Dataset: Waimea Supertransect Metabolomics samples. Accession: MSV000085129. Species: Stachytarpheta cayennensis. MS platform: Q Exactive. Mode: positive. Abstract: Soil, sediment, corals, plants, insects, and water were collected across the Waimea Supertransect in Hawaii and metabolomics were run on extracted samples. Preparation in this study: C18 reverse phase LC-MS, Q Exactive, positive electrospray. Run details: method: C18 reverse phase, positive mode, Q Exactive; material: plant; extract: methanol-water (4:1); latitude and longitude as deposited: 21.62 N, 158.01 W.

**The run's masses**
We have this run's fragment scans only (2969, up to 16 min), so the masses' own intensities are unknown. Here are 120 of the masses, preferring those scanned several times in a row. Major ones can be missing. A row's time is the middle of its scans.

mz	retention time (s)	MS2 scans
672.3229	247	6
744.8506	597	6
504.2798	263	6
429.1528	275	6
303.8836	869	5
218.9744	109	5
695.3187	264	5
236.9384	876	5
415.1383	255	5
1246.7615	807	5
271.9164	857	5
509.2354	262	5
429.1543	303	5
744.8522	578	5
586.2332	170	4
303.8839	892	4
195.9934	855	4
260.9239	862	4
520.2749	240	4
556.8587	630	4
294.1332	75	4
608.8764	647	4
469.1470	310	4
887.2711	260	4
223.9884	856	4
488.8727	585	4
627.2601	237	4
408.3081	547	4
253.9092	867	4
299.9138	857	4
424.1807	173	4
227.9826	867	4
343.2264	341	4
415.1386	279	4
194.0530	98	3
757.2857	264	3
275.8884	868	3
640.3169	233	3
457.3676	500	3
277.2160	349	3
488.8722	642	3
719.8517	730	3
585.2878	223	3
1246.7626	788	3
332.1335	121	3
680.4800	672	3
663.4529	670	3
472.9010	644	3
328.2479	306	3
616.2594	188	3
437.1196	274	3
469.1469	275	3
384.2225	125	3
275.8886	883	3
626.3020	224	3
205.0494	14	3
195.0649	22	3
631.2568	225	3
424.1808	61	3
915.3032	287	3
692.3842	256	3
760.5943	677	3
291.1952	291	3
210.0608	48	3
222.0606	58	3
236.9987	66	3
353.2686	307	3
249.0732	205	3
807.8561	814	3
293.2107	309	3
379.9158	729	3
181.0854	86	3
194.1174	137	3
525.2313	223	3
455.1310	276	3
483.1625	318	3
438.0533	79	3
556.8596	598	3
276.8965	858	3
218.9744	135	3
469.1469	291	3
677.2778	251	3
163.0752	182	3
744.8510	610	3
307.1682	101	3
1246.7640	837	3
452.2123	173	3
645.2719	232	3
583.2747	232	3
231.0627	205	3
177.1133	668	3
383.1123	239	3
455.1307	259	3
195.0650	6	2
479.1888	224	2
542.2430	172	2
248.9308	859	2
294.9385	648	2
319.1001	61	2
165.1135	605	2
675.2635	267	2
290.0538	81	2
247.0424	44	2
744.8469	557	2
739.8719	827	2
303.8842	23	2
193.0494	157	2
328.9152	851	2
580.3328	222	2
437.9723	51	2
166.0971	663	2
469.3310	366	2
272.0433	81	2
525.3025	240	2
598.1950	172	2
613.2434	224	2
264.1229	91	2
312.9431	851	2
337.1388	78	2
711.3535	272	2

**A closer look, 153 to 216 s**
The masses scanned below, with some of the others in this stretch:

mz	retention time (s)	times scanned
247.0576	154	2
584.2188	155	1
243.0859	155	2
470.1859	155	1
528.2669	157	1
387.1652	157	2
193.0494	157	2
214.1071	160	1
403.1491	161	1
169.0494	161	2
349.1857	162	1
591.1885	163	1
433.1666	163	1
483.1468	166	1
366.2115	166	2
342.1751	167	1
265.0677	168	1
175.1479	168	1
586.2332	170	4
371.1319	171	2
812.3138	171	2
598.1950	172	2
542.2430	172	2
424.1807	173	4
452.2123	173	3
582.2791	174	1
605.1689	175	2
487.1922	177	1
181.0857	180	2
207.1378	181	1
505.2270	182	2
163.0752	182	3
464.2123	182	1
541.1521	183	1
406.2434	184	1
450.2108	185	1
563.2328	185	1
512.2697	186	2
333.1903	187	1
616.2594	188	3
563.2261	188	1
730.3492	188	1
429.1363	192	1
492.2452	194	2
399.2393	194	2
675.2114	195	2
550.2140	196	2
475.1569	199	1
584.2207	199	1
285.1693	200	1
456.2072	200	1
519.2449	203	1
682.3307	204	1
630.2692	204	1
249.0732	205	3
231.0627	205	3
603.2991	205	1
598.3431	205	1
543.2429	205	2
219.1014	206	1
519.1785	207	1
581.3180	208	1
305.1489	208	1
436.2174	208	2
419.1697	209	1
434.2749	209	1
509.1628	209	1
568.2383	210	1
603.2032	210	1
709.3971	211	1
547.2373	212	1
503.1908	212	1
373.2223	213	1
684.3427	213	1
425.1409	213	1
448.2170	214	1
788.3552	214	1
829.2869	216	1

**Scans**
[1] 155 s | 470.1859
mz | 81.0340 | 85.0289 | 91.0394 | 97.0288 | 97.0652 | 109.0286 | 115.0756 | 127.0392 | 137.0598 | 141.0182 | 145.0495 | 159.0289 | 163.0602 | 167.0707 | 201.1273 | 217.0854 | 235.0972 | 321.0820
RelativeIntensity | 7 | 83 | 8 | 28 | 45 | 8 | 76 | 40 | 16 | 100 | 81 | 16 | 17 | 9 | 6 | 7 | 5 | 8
Best ion formula, uncertain: C18H32NO13+. Likely class: Organooxygen compounds.
Peaks:
81.0340 C5H5O+
85.0289 C4H5O2+
91.0394 C3H7O3+
97.0288 C5H5O2+
97.0652 C6H9O+
109.0286 C6H5O2+
115.0756 C6H11O2+
127.0392 C6H7O3+
137.0598 C8H9O2+
141.0182 C6H5O4+
145.0495 C6H9O4+
159.0289 C6H7O5+
163.0602 C6H11O5+
167.0707 C9H11O3+
201.1273 C14H17O+
217.0854 C13H13O3+
235.0972 C13H15O4+
321.0820 C12H17O10+ loss of C6H15NO3

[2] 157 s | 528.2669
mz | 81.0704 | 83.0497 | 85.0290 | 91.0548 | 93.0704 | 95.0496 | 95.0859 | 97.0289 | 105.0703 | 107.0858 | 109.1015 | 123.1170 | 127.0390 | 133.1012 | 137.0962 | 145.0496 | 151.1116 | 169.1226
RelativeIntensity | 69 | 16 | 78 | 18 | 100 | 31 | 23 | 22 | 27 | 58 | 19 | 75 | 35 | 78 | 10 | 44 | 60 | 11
Ion C22H42NO13+, likely [M+NH4]+ of C22H38O13; structure open.
Peaks:
81.0704 C6H9+
83.0497 C5H7O+
85.0290 C4H5O2+
91.0548 C7H7+
93.0704 C7H9+
95.0496 C6H7O+
95.0859 C7H11+
97.0289 C5H5O2+
105.0703 C8H9+
107.0858 C8H11+
109.1015 C8H13+
123.1170 C9H15+
127.0390 C6H7O3+
133.1012 C10H13+
137.0962 C9H13O+
145.0496 C6H9O4+
151.1116 C10H15O+
169.1226 C10H17O2+

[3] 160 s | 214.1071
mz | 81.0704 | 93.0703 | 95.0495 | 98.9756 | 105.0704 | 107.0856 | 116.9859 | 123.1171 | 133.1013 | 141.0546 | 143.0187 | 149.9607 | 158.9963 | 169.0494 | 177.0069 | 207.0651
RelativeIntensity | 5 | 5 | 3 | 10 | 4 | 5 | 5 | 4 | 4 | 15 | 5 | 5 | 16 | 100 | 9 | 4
Best ion formula, uncertain: C10H16NO4+.
Peaks:
81.0704 C6H9+ loss of C4H7NO4
93.0703 C7H9+ loss of C3H7NO4
107.0856 C8H11+ loss of C2H5NO4
123.1171 C9H15+ loss of CHNO4
141.0546 C7H9O3+ loss of C3H7NO
169.0494 C8H9O4+ loss of C2H7N

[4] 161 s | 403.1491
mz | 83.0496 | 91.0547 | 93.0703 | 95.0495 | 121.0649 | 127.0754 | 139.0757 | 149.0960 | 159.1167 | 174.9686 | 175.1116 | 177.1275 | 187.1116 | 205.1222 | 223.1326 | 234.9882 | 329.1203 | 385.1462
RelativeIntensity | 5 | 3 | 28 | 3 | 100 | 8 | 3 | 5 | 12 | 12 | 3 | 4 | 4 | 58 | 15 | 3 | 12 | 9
Low-mass fragments fit 159.1167 C12H15+, 127.0754 C7H11O2+, 121.0649 C8H9O+, 93.0703 C7H9+, 83.0496 C5H7O+. Formula candidates: C16H29NaO8P+, score 0.26; C20H23N2O7+, score 0.14.

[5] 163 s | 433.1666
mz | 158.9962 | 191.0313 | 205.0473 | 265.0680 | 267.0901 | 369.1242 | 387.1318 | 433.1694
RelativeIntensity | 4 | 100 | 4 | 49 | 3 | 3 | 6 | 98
Best ion formula, uncertain: C17H30NaO11+. This ion alone may not settle the call.

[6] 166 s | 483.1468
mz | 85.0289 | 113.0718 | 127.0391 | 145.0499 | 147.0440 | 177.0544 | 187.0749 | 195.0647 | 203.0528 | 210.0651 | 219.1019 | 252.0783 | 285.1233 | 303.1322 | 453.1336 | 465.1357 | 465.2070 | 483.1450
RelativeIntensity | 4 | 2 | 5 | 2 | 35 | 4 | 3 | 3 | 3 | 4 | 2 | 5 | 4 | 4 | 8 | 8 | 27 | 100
Low-mass fragments fit 145.0499 C6H9O4+, 127.0391 C6H7O3+, 85.0289 C4H5O2+.

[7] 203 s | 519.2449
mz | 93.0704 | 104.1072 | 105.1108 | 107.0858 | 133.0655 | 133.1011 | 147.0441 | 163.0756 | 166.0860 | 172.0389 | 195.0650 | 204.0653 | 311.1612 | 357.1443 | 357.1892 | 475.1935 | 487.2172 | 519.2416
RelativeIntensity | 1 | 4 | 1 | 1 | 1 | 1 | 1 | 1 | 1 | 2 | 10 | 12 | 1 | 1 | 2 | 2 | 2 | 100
Low-mass fragments fit 133.1011 C10H13+, 107.0858 C8H11+, 104.1072 C5H14NO+, 93.0704 C7H9+. Possible markers: 104.1072 (choline).

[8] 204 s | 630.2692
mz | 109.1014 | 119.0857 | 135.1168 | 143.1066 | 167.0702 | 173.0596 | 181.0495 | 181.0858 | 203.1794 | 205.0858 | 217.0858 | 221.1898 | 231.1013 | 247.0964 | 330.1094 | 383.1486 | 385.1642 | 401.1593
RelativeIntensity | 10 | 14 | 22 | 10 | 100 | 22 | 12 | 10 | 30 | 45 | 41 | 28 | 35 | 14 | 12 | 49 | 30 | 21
Formula candidates: C36H40NO9+, score 0.63. Under C36H40NO9+: peaks explained: 401.1593 C22H25O7+, 385.1642 C22H25O6+, 383.1486 C22H23O6+, 247.0964 C14H15O4+, 231.1013 C14H15O3+, 221.1898 C15H25O+, 217.0858 C13H13O3+, 205.0858 C12H13O3+, 203.1794 C15H23+, 181.0858 C10H13O3+, 181.0495 C9H9O4+, 173.0596 C11H9O2+, 167.0702 C9H11O3+, 143.1066 C8H15O2+, 135.1168 C10H15+, 119.0857 C9H11+, 109.1014 C8H13+.

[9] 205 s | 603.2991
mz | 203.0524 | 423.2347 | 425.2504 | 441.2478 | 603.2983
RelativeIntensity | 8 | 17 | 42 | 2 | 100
Ion C27H48NaO13+, likely [M+Na]+ of C27H48O13; structure open.
Candidates for C27H48O13 [M+Na]+, with the chance of each:
C=CC(C)(CCC=C(C)CCC(OC1OC(CO)C(O)C(O)C1O)C(C)(C)O)OC1OC(CO)C(O)C(O)C1O (in silico): 0.13
C=CC(C)(CCC=C(C)CCC(O)C(C)(C)OC1OC(CO)C(O)C(O)C1O)OC1OC(CO)C(O)C(O)C1O (in silico): 0.05
other: 0.82
Peaks:
203.0524 C6H12NaO6+
423.2347 C21H36NaO7+ loss of C6H12O6
425.2504 C21H38NaO7+ loss of C6H10O6
603.2983 C27H48NaO13+ precursor

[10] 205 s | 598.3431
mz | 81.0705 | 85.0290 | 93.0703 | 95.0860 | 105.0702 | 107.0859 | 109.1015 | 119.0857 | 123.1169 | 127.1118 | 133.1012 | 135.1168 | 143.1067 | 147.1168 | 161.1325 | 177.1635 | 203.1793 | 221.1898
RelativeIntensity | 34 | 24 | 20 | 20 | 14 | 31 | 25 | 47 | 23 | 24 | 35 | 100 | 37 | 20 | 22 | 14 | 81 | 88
Appears at about the same time as scan 9, and together they fit one molecule, C27H48O13, as [M+Na]+ there and [M+NH4]+ here. So this ion is probably C27H52NO13+.
Peaks:
81.0705 C6H9+
85.0290 C4H5O2+
93.0703 C7H9+
95.0860 C7H11+
105.0702 C8H9+
107.0859 C8H11+
109.1015 C8H13+
119.0857 C9H11+
123.1169 C9H15+
127.1118 C8H15O+
133.1012 C10H13+
135.1168 C10H15+
143.1067 C8H15O2+
147.1168 C11H15+
161.1325 C12H17+
177.1635 C13H21+
203.1793 C15H23+
221.1898 C15H25O+

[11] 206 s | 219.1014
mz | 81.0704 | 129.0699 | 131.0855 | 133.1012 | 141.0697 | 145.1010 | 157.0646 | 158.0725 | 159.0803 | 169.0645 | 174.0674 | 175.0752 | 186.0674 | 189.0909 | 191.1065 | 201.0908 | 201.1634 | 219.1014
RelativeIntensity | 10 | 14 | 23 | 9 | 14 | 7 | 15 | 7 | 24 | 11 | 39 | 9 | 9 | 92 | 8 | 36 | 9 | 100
Ion formula C13H15O3+; adduct and structure open.
Peaks:
81.0704 C6H9+ loss of C7H6O3
129.0699 C10H9+ loss of C3H6O3
131.0855 C10H11+ loss of C3H4O3
133.1012 C10H13+ loss of C3H2O3
141.0697 C11H9+ loss of C2H6O3
145.1010 C11H13+ loss of C2H2O3
157.0646 C11H9O+ loss of C2H6O2
159.0803 C11H11O+ loss of C2H4O2
169.0645 C12H9O+
174.0674 C11H10O2+•
175.0752 C11H11O2+ loss of C2H4O
186.0674 C12H10O2+•
189.0909 C12H13O2+ loss of CH2O
191.1065 C12H15O2+ loss of CO
201.0908 C13H13O2+ loss of H2O
219.1014 C13H15O3+ precursor

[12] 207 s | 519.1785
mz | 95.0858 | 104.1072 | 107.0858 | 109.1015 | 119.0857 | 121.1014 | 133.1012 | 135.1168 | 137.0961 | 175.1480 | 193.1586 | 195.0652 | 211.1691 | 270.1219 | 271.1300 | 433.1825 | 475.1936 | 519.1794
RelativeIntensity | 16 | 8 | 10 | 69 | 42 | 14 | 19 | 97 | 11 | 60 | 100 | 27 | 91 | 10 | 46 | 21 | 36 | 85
Low-mass fragments fit 137.0961 C9H13O+, 135.1168 C10H15+, 133.1012 C10H13+, 121.1014 C9H13+, 119.0857 C9H11+, 109.1015 C8H13+, 107.0858 C8H11+, 104.1072 C5H14NO+, 95.0858 C7H11+. Formula candidates: C19H32N2NaO13+, score 0.18.

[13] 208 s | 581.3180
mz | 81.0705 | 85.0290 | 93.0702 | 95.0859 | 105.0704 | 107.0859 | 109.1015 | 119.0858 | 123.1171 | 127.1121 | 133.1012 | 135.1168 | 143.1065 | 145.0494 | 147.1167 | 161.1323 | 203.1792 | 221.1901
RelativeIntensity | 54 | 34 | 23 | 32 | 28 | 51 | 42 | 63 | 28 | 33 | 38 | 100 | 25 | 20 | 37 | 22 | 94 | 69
Appears at about the same time as scan 9, and together they fit one molecule, C27H48O13, as [M+Na]+ there and [M+H]+ here. The ion is then C27H49O13+.
Peaks:
81.0705 C6H9+
85.0290 C4H5O2+
93.0702 C7H9+
95.0859 C7H11+
105.0704 C8H9+
107.0859 C8H11+
109.1015 C8H13+
119.0858 C9H11+
123.1171 C9H15+
127.1121 C8H15O+
133.1012 C10H13+
135.1168 C10H15+
143.1065 C8H15O2+
145.0494 C6H9O4+
147.1167 C11H15+
161.1323 C12H17+
203.1792 C15H23+
221.1901 C15H25O+

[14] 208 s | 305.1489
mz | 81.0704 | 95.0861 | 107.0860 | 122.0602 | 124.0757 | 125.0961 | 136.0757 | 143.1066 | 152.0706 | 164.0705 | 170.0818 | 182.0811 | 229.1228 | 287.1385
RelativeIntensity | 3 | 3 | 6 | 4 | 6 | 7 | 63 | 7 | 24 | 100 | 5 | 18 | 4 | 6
Ion formula C16H21N2O4+; adduct and structure open. Likely class: Pyridines and derivatives.
Peaks:
107.0860 C8H11+ loss of C8H10N2O4
124.0757 C7H10NO+ loss of C9H11NO3
125.0961 C8H13O+ loss of C8H8N2O3
136.0757 C8H10NO+ loss of C8H11NO3
143.1066 C8H15O2+ loss of C8H6N2O2
152.0706 C8H10NO2+ loss of C8H11NO2
164.0705 C9H10NO2+ loss of C7H11NO2
170.0818 C8H12NO3+ loss of C8H9NO
182.0811 C9H12NO3+ loss of C7H9NO
287.1385 C16H19N2O3+ loss of H2O

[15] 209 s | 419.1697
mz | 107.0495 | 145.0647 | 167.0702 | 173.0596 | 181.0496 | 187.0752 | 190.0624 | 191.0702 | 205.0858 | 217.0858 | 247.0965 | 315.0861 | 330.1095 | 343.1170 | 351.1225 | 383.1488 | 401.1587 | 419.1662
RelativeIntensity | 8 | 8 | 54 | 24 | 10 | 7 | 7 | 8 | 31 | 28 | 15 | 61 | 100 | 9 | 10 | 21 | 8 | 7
[M+H]+ of C22H26O8; probably syringaresinol, COc1cc(C2OCC3C(c4cc(OC)c(O)c(OC)c4)OCC23)cc(OC)c1O or a near isomer.
Candidates for C22H26O8 [M+H]+, with the chance of each:
syringaresinol, COc1cc(C2OCC3C(c4cc(OC)c(O)c(OC)c4)OCC23)cc(OC)c1O: 0.50
other: 0.50
Peaks:
107.0495 C7H7O+
145.0647 C10H9O+
167.0702 C9H11O3+
173.0596 C11H9O2+
181.0496 C9H9O4+
187.0752 C12H11O2+
191.0702 C11H11O3+
205.0858 C12H13O3+
217.0858 C13H13O3+
247.0965 C14H15O4+ loss of C8H12O4
315.0861 C17H15O6+ loss of C5H12O2
330.1095 C18H18O6+•
343.1170 C19H19O6+ loss of C3H8O2
351.1225 C21H19O5+
383.1488 C22H23O6+ loss of 2 H2O
401.1587 C22H25O7+ loss of H2O
419.1662 C22H27O8+ precursor

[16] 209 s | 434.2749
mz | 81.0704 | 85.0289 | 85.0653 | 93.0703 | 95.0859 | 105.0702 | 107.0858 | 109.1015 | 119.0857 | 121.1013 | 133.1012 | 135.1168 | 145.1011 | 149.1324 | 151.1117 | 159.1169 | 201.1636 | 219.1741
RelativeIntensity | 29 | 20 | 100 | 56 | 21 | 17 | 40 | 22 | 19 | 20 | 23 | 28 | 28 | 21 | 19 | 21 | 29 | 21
Ion C21H40NO8+, likely [M+NH4]+ of C21H36O8; structure open.
Peaks:
81.0704 C6H9+
85.0289 C4H5O2+
85.0653 C5H9O+
93.0703 C7H9+
95.0859 C7H11+
105.0702 C8H9+
107.0858 C8H11+
109.1015 C8H13+
119.0857 C9H11+
121.1013 C9H13+
133.1012 C10H13+
135.1168 C10H15+
145.1011 C11H13+
149.1324 C11H17+
151.1117 C10H15O+
159.1169 C12H15+
201.1636 C15H21+
219.1741 C15H23O+

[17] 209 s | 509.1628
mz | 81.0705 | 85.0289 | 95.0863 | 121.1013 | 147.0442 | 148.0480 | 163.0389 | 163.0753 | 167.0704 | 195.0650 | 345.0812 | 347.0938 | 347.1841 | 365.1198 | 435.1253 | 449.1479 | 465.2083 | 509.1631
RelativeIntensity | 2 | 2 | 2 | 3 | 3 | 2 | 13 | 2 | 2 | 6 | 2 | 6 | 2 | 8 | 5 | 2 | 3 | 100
Best ion formula, uncertain: C22H30NaO12+.
Peaks:
81.0705 C6H9+
85.0289 C4H5O2+
95.0863 C7H11+
121.1013 C9H13+
147.0442 C9H7O2+
163.0389 C9H7O3+
163.0753 C10H11O2+
167.0704 C9H11O3+
195.0650 C10H11O4+
345.0812 C14H17O10+ loss of C8H13NaO2
347.1841 C18H28NaO5+ loss of C4H2O7
435.1253 C19H24NaO10+ loss of C3H6O2
509.1631 C22H30NaO12+ precursor

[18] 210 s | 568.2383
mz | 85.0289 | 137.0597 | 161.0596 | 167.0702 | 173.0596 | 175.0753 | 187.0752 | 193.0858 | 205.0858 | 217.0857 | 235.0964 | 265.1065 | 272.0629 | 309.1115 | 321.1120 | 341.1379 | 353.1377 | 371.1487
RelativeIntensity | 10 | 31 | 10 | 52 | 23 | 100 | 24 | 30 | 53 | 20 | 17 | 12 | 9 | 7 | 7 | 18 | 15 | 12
Ion C27H38NO12+, likely [M+NH4]+ of C27H34O12; structure open. Likely class: Lignan glycosides.
Candidates for C27H34O12 [M+NH4]+, with the chance of each:
Eucommin A, COc1cc(C2OCC3C(c4cc(OC)c(OC5OC(CO)C(O)C(O)C5O)c(OC)c4)OCC23)ccc1O: 0.10
Isoeucommin A, COc1cc(C2OCC3C(c4cc(OC)c(O)c(OC)c4)OCC23)ccc1OC1OC(CO)C(O)C(O)C1O: 0.09
other: 0.81
Peaks:
85.0289 C4H5O2+
137.0597 C8H9O2+
161.0596 C10H9O2+
167.0702 C9H11O3+
173.0596 C11H9O2+
175.0753 C11H11O2+
187.0752 C12H11O2+
193.0858 C11H13O3+
205.0858 C12H13O3+
217.0857 C13H13O3+
235.0964 C13H15O4+
265.1065 C14H17O5+
309.1115 C19H17O4+
341.1379 C20H21O5+
371.1487 C21H23O6+ loss of C6H15NO6

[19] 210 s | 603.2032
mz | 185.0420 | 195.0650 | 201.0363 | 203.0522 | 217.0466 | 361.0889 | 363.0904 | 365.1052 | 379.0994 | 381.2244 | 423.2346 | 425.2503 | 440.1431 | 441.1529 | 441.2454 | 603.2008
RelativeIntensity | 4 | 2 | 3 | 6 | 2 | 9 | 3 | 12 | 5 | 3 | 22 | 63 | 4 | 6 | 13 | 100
Best ion formula, uncertain: C28H36NaO13+. A better scan would help confirm this.

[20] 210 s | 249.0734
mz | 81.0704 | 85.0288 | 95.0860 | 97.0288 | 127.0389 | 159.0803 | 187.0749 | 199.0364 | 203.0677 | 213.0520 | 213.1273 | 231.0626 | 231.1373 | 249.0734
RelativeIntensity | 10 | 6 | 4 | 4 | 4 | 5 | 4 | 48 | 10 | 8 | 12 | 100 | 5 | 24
[M+Na]+ of C11H14O5; best candidate, uncertain: Genipin, COC(=O)C1=COC(O)C2C(CO)=CCC12. Likely class: Prenol lipids.
Candidates for C11H14O5 [M+Na]+, with the chance of each:
Genipin, COC(=O)C1=COC(O)C2C(CO)=CCC12: 0.56
COC(=O)C1=C2CCC(C)=C2C(O)OC1O: 0.07
other: 0.37
Peaks:
81.0704 C6H9+ loss of C5H5NaO5
85.0288 C4H5O2+ loss of C7H9NaO3
203.0677 C10H12NaO3+ loss of CH2O2
231.0626 C11H12NaO4+ loss of H2O
249.0734 C11H14NaO5+ precursor

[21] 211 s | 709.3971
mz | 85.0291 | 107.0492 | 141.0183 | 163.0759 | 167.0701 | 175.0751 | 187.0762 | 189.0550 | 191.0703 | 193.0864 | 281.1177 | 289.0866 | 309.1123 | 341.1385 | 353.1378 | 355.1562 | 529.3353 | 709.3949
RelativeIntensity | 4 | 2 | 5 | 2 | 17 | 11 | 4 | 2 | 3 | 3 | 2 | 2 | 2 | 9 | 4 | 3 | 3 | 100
Best ion formula, uncertain: C32H62NaO15+. This ion alone may not settle the call.
Peaks:
85.0291 C4H5O2+
107.0492 C7H7O+
141.0183 C6H5O4+
163.0759 C10H11O2+
167.0701 C9H11O3+
175.0751 C11H11O2+
187.0762 C12H11O2+
189.0550 C11H9O3+
191.0703 C11H11O3+
193.0864 C11H13O3+
281.1177 C18H17O3+
289.0866 C19H13O3+
309.1123 C19H17O4+
341.1385 C20H21O5+
353.1378 C21H21O5+
529.3353 C26H50NaO9+ loss of C6H12O6
709.3949 C32H62NaO15+ precursor

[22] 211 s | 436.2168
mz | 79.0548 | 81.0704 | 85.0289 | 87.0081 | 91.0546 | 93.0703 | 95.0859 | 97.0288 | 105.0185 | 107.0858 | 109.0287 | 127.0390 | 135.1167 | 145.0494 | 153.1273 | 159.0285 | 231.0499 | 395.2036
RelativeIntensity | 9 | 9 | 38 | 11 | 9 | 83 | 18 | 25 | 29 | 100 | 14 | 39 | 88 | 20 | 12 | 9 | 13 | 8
Level 3: related to the [M+NH4]+ ion of 2-(hydroxymethyl)-6-[4-(hydroxymethyl)-1-propan-2-ylcyclohex-3-en-1-yl]oxyoxane-3,4,5-triol, CC(C)C1(OC2OC(CO)C(O)C(O)C2O)CC=C(CO)CC1, with +C3H2O3 (+86.0004 Da). 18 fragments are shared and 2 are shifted. Ion C19H34NO10+, neutral C19H30O10. The formula is firmer than the structure.
Peaks:
79.0548 C6H7+
81.0704 C6H9+
85.0289 C4H5O2+
91.0546 C7H7+
93.0703 C7H9+
95.0859 C7H11+
97.0288 C5H5O2+
107.0858 C8H11+
127.0390 C6H7O3+
135.1167 C10H15+
145.0494 C6H9O4+
153.1273 C10H17O+
231.0499 C9H11O7+

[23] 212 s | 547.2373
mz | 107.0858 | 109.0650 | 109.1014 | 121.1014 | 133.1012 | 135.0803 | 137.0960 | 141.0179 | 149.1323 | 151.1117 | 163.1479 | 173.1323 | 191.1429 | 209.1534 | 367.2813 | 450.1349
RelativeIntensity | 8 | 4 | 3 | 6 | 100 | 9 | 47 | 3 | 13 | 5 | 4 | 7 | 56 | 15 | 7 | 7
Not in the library, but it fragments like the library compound (CC1=C(C=CC(C)OC2OC(CO)C(O)C(O)C2OC2OCC(O)(CO)C2O)C(C)(C)CC(=O)C1) offset by +43.9898 = +CO2. 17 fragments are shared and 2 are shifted. Formula C25H38O13, [M+H]+. Suggests a carboxyl group added. The link is tentative.
Peaks:
107.0858 C8H11+
109.0650 C7H9O+
109.1014 C8H13+
121.1014 C9H13+
133.1012 C10H13+
135.0803 C9H11O+
137.0960 C9H13O+
141.0179 C6H5O4+
149.1323 C11H17+
151.1117 C10H15O+
163.1479 C12H19+
173.1323 C13H17+
191.1429 C13H19O+
209.1534 C13H21O2+

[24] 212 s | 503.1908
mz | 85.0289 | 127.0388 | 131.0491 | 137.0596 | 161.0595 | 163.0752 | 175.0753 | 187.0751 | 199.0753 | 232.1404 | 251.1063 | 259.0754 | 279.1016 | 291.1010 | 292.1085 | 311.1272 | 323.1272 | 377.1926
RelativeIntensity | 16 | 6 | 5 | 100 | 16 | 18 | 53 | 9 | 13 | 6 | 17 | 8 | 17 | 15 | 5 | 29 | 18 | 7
Ion formula C26H31O10+; adduct and structure open.
Peaks:
85.0289 C4H5O2+
127.0388 C6H7O3+
131.0491 C9H7O+
137.0596 C8H9O2+
161.0595 C10H9O2+
163.0752 C10H11O2+
175.0753 C11H11O2+
187.0751 C12H11O2+
199.0753 C13H11O2+
251.1063 C17H15O2+
259.0754 C18H11O2+
279.1016 C18H15O3+
291.1010 C19H15O3+
311.1272 C19H19O4+ loss of C7H12O6
323.1272 C20H19O4+ loss of C6H12O6

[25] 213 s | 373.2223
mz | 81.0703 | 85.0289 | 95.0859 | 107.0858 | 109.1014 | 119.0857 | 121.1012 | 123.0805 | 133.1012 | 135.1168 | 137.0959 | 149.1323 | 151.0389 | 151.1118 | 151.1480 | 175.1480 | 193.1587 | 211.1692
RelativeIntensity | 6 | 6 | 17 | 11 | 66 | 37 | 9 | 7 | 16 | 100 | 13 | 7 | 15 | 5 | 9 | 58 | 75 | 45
Ion C19H33O7+, likely [M+H]+ of C19H32O7; structure open. Likely class: Fatty Acyls.
Candidates for C19H32O7 [M+H]+, with the chance of each:
CC1=CC(=O)CC(C)(C)C1CCC(C)OC1OC(CO)C(O)C(O)C1O: 0.12
other: 0.88
Peaks:
81.0703 C6H9+
85.0289 C4H5O2+
95.0859 C7H11+
107.0858 C8H11+
109.1014 C8H13+
119.0857 C9H11+
121.1012 C9H13+
123.0805 C8H11O+
133.1012 C10H13+
135.1168 C10H15+
137.0959 C9H13O+
149.1323 C11H17+
151.0389 C8H7O3+
151.1118 C10H15O+
151.1480 C11H19+
175.1480 C13H19+ loss of C6H14O7
193.1587 C13H21O+ loss of C6H12O6
211.1692 C13H23O2+ loss of C6H10O5

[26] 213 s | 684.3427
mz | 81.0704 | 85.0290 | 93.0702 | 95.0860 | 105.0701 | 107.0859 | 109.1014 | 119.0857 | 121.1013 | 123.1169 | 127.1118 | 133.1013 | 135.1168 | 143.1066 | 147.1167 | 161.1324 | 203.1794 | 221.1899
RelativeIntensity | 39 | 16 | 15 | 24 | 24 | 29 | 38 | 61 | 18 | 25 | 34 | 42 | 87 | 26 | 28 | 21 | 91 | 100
Ion C30H54NO16+, likely [M+NH4]+ of C30H50O16; structure open.
Peaks:
81.0704 C6H9+
85.0290 C4H5O2+
93.0702 C7H9+
95.0860 C7H11+
105.0701 C8H9+
107.0859 C8H11+
109.1014 C8H13+
119.0857 C9H11+
121.1013 C9H13+
123.1169 C9H15+
127.1118 C8H15O+
133.1013 C10H13+
135.1168 C10H15+
143.1066 C8H15O2+
147.1167 C11H15+
161.1324 C12H17+
203.1794 C15H23+
221.1899 C15H25O+

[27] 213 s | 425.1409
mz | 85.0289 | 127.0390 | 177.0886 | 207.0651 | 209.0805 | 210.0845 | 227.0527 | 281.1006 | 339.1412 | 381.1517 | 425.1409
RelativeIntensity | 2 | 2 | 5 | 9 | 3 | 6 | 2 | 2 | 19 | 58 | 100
Ion C18H26NaO10+, likely [M+Na]+ of C18H26O10; structure open.
Peaks:
177.0886 C9H14NaO2+
207.0651 C11H11O4+
209.0805 C11H13O4+
339.1412 C15H24NaO7+ loss of C3H2O3
381.1517 C17H26NaO8+ loss of CO2
425.1409 C18H26NaO10+ precursor

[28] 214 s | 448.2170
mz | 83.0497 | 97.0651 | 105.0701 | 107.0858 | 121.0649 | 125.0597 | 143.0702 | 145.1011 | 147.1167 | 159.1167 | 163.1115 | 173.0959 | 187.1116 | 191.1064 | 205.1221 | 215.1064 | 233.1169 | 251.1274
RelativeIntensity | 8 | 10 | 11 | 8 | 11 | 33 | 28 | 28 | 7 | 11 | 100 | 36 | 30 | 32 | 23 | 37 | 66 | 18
Ion C20H34NO10+, likely [M+NH4]+ of C20H30O10; structure open.
Candidates for C20H30O10 [M+NH4]+, with the chance of each:
CC(C=CC(=O)O)=CC=CCC(OC1OC(CO)C(O)C(O)C1O)C(C)CC(=O)O: 0.41
other: 0.59
Peaks:
83.0497 C5H7O+
97.0651 C6H9O+
105.0701 C8H9+
107.0858 C8H11+
121.0649 C8H9O+
125.0597 C7H9O2+
143.0702 C7H11O3+
145.1011 C11H13+
147.1167 C11H15+
159.1167 C12H15+
163.1115 C11H15O+
173.0959 C12H13O+
187.1116 C13H15O+
191.1064 C12H15O2+
205.1221 C13H17O2+
215.1064 C14H15O2+
233.1169 C14H17O3+
251.1274 C14H19O4+ loss of C6H15NO6

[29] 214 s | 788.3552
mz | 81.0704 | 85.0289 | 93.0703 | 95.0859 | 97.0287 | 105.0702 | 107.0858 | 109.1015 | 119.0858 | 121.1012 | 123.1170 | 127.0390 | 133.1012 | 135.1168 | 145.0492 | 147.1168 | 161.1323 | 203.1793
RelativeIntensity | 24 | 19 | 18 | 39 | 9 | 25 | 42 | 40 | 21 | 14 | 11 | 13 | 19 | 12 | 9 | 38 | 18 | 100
Low-mass fragments fit 161.1323 C12H17+, 147.1168 C11H15+, 135.1168 C10H15+, 133.1012 C10H13+, 127.0390 C6H7O3+, 123.1170 C9H15+, 121.1012 C9H13+, 119.0858 C9H11+, 109.1015 C8H13+, 107.0858 C8H11+, 105.0702 C8H9+, 97.0287 C5H5O2+, 95.0859 C7H11+, 93.0703 C7H9+, 85.0289 C4H5O2+, 81.0704 C6H9+.

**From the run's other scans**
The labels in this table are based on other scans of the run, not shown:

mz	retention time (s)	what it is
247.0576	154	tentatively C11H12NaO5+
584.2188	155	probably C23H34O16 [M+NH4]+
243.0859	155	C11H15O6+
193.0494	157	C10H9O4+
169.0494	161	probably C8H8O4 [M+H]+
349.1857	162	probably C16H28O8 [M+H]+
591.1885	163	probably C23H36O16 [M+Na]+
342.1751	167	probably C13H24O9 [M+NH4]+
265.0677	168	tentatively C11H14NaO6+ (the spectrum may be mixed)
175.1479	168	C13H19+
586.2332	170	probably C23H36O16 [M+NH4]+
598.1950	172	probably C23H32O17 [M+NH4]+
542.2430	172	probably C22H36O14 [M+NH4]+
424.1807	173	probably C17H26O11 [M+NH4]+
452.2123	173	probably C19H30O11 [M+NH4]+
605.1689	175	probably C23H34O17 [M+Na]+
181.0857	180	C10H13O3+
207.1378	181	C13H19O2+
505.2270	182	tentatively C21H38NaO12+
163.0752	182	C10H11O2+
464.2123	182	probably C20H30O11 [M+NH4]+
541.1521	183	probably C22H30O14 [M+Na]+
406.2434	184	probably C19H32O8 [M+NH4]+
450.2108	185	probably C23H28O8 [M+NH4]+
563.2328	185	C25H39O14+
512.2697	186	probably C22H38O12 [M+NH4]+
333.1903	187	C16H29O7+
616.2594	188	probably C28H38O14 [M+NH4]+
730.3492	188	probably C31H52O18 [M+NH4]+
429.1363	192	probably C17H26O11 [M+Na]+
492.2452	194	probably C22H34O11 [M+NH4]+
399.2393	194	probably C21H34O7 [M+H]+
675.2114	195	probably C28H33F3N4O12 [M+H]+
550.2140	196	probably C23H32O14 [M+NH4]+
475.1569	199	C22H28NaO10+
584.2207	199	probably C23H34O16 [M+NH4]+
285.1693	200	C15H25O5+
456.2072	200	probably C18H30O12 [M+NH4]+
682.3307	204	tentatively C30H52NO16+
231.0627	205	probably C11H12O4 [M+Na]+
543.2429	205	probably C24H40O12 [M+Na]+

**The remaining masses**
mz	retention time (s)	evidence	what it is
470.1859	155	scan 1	tentatively C18H32NO13+
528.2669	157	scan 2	probably C22H38O13 [M+NH4]+
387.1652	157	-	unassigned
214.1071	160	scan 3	tentatively C10H16NO4+
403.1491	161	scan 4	unassigned
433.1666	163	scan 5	tentatively C17H30NaO11+
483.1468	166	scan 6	unassigned
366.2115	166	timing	probably [M+NH4]+ of the molecule that gives 349.1857 (C16H28O8)
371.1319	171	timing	probably [M+H-2H2O]+ of the molecule that gives 424.1807 (C17H26O11)
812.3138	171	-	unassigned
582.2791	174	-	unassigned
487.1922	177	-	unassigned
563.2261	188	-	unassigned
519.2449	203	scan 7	unassigned
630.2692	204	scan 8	unassigned
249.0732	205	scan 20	tentatively Genipin, C11H14O5 [M+Na]+
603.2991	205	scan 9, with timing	probably [M+Na]+ of the molecule that gives 581.3180 (C27H48O13)
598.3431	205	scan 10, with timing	probably [M+NH4]+ of the molecule that gives 581.3180 (C27H48O13)
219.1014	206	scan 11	C13H15O3+
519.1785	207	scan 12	unassigned
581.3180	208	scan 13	probably C27H48O13 [M+H]+
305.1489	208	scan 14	C16H21N2O4+
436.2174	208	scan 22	probably C19H30O10 [M+NH4]+
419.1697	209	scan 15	likely syringaresinol or an isomer, C22H26O8 [M+H]+
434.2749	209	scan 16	probably C21H36O8 [M+NH4]+
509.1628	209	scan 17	tentatively C22H30NaO12+
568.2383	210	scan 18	probably C27H34O12 [M+NH4]+
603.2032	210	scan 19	tentatively C28H36NaO13+
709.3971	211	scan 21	tentatively C32H62NaO15+
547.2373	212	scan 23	probably C25H38O13 [M+H]+
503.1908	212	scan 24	C26H31O10+
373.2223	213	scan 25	probably C19H32O7 [M+H]+
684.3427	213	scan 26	probably C30H50O16 [M+NH4]+
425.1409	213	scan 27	probably C18H26O10 [M+Na]+
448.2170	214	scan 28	probably C20H30O10 [M+NH4]+
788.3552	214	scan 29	unassigned
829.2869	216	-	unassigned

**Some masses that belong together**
- At 162 s, 2 masses probably come from one molecule, C16H28O8: 349.1857 [M+H]+ and 366.2115 [M+NH4]+.
- At 173 s, 2 masses probably come from one molecule, C17H26O11: 424.1807 [M+NH4]+ and 371.1319 [M+H-2H2O]+.
- At 208 s, 3 masses probably come from one molecule, C27H48O13: 581.3180 [M+H]+, 603.2991 [M+Na]+ and 598.3431 [M+NH4]+.